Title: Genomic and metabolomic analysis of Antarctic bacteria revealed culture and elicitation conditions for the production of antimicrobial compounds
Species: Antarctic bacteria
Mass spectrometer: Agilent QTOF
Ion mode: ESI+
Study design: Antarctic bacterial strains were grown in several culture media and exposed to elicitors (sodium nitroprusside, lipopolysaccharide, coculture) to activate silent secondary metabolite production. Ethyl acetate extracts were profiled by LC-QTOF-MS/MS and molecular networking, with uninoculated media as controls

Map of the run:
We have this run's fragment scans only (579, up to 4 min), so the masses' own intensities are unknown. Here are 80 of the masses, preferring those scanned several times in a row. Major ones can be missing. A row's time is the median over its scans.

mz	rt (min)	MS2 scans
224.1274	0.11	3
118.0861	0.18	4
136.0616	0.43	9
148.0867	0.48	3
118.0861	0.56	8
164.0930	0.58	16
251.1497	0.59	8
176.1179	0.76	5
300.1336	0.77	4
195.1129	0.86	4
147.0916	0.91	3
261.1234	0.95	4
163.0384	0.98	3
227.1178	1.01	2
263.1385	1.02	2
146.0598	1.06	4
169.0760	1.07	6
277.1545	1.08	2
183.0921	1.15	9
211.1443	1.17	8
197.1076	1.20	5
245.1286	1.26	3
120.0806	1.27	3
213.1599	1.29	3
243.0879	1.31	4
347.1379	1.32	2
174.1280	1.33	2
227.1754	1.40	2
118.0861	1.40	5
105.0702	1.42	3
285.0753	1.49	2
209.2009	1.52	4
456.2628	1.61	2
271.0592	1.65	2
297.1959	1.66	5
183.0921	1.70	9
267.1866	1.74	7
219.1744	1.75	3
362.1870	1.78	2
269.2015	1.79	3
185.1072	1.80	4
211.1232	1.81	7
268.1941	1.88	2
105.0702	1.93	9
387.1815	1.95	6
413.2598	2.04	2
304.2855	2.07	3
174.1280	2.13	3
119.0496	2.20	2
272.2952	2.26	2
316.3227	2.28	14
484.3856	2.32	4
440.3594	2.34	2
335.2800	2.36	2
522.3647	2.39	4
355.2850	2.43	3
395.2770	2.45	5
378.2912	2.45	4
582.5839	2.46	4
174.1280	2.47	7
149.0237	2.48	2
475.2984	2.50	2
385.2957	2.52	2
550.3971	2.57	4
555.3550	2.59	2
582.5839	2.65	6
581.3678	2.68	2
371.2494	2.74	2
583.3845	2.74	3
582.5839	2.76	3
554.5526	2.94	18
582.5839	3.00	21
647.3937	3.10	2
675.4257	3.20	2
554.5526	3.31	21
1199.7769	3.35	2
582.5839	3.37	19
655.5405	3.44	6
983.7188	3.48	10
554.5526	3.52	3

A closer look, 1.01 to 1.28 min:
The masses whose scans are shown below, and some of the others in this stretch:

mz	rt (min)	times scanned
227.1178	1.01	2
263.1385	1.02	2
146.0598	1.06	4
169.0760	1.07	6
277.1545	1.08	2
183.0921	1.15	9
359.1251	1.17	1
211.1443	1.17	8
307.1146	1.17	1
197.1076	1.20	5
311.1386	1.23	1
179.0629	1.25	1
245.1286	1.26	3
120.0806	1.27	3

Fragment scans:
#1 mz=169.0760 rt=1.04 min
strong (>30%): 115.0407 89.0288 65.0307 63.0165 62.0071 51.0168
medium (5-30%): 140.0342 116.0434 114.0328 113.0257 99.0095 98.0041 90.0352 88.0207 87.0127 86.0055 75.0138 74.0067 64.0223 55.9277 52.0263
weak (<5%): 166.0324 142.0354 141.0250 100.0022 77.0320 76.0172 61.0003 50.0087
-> Composition C11H9N2+; not identified further. A better scan would help confirm this. Some main peaks are unassigned, so the spectrum may be mixed.

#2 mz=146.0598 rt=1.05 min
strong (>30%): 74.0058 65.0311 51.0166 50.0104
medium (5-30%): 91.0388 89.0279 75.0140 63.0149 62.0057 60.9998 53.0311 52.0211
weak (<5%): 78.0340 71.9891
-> Composition C9H8NO+; not identified further. Some main peaks are unassigned, so the spectrum may be mixed.

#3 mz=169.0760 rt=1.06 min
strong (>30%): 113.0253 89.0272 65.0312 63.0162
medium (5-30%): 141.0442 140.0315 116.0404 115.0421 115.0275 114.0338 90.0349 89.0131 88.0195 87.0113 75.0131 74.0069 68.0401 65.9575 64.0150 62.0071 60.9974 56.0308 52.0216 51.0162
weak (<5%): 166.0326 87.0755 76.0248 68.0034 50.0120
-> Composition C11H9N2+; not identified further. A better scan would help confirm this. Some main peaks are unassigned, so the spectrum may be mixed.

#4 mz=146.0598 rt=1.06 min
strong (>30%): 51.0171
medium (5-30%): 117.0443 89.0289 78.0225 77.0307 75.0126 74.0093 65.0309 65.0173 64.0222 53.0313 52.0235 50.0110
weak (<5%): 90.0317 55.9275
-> Composition C9H8NO+; not identified further. Some main peaks are unassigned, so the spectrum may be mixed.

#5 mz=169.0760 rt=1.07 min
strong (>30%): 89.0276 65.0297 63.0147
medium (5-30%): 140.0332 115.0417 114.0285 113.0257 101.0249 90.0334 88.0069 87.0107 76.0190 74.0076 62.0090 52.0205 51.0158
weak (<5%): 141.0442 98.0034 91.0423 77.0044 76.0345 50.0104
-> Composition C11H9N2+; not identified further. A better scan would help confirm this. Some main peaks are unassigned, so the spectrum may be mixed.

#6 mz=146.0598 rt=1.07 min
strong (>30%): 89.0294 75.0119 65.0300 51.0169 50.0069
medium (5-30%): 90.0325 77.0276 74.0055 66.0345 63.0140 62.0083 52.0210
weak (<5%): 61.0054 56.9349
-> Composition C9H8NO+; not identified further. Some main peaks are unassigned, so the spectrum may be mixed.

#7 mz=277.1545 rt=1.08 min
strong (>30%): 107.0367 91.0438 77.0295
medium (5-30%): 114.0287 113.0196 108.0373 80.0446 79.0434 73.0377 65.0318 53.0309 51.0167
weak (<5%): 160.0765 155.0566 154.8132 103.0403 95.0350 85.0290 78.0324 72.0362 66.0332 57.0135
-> Composition C15H21N2O3+; not identified further. A better scan would help confirm this. Some main peaks are unassigned, so the spectrum may be mixed.

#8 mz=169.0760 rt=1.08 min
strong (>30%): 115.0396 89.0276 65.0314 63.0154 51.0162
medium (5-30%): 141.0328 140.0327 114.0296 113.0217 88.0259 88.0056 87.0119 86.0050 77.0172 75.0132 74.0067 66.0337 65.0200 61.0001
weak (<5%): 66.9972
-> Composition C11H9N2+; not identified further. A better scan would help confirm this. Some main peaks are unassigned, so the spectrum may be mixed.

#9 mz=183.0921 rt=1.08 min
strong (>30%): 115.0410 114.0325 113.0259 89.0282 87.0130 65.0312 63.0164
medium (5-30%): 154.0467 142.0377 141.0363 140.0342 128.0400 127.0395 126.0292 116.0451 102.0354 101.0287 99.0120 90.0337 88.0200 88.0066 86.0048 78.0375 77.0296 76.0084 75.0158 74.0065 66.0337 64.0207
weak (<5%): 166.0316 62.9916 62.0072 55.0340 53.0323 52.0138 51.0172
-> Ion formula probably C12H11N2+. A better scan would help confirm this. Some main peaks are unassigned, so the spectrum may be mixed.

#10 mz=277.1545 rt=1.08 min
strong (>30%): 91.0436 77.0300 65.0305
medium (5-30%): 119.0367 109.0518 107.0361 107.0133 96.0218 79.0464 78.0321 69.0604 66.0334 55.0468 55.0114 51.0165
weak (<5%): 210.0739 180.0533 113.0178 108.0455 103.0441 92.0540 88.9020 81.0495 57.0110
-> Composition C15H21N2O3+; not identified further. A better scan would help confirm this. Some main peaks are unassigned, so the spectrum may be mixed.

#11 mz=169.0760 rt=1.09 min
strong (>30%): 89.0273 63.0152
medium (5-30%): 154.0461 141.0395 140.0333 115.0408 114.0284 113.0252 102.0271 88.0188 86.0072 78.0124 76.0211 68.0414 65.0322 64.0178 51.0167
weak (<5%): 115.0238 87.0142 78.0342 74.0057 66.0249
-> Composition C11H9N2+; not identified further. A better scan would help confirm this. Some main peaks are unassigned, so the spectrum may be mixed.

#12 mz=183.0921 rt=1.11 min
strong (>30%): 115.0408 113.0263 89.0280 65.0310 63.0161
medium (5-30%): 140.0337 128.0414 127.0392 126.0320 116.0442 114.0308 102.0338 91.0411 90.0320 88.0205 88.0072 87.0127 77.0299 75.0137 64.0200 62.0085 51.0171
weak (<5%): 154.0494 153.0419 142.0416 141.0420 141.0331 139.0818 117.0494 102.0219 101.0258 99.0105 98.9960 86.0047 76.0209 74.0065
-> Ion formula probably C12H11N2+. A better scan would help confirm this. Some main peaks are unassigned, so the spectrum may be mixed.

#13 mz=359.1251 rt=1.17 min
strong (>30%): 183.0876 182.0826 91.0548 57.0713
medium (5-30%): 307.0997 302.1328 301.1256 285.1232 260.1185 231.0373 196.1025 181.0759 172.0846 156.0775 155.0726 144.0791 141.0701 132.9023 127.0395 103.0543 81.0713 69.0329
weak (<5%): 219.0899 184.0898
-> Ion C22H16N4Na+, likely [2M+Na]+ of C11H8N2; structure open. Another ion of the same compound would help confirm this.
Fragment ions: 91.0548: C7H7+; 103.0543: C8H7+; 141.0701: C11H9+; 181.0759: C12H9N2+; 260.1185: C17H14N3+ (loss of C5H2NNa); 307.0997: C20H11N4+ (loss of C2H5Na)

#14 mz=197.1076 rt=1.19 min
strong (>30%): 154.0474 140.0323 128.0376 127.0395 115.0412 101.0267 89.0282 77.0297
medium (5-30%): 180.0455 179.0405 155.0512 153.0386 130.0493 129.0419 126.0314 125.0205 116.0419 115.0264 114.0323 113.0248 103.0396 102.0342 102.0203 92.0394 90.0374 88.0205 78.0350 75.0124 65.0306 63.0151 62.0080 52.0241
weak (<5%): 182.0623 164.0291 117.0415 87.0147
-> Ion formula probably C13H13N2+. A better scan would help confirm this. Some main peaks are unassigned, so the spectrum may be mixed.

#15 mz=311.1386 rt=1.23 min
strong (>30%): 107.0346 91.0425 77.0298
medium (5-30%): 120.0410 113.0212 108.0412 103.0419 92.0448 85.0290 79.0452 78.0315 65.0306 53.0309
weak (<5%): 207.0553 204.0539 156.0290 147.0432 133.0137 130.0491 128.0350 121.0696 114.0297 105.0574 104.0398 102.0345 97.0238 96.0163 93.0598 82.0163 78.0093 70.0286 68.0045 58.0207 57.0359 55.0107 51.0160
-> Ion C18H19N2O3+, likely [M+H]+ of C18H18N2O3; structure open. Class: Carboxylic acids and derivatives. A better scan would help confirm this.
Ranked candidates for C18H18N2O3 [M+H]+: cyclo(L-Tyr-Phe), O=C1NC(Cc2ccc(O)cc2)C(=O)NC1Cc1ccccc1 (0.30); not listed (0.70)
Fragment ions: 85.0290: C4H5O2+

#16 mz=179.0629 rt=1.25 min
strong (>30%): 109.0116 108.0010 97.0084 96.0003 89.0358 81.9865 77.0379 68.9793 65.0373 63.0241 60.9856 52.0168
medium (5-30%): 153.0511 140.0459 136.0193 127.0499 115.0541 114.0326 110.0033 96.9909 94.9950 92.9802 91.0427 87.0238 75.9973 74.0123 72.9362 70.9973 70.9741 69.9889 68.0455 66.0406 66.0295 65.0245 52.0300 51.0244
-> Ion C9H11N2S+, likely [M+H]+ of C9H10N2S; structure open. Class: Benzothiazoles.
Fragment ions: 51.0244: C4H3+; 52.0168: C3H2N+; 63.0241: C5H3+; 65.0373: C5H5+; 68.9793: C3HS+; 77.0379: C6H5+; 94.9950: C5H3S+ (loss of C4H8N2); 109.0116: C6H5S+ (loss of C3H6N2); 115.0541: C9H7+ (loss of H4N2S)

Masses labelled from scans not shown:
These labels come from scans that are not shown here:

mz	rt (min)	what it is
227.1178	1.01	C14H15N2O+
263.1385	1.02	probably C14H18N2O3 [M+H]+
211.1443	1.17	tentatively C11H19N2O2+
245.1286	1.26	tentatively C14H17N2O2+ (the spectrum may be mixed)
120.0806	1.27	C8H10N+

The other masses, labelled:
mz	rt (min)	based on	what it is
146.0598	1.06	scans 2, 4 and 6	probably C9H8NO+ (the spectrum may be mixed)
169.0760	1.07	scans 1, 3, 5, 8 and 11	probably C11H9N2+ (the spectrum may be mixed)
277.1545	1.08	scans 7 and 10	probably C15H21N2O3+ (the spectrum may be mixed)
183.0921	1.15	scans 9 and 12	tentatively C12H11N2+ (the spectrum may be mixed)
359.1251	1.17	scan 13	probably C11H8N2 [2M+Na]+
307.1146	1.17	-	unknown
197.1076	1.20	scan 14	tentatively C13H13N2+ (the spectrum may be mixed)
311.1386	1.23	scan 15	probably C18H18N2O3 [M+H]+
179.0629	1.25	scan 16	probably C9H10N2S [M+H]+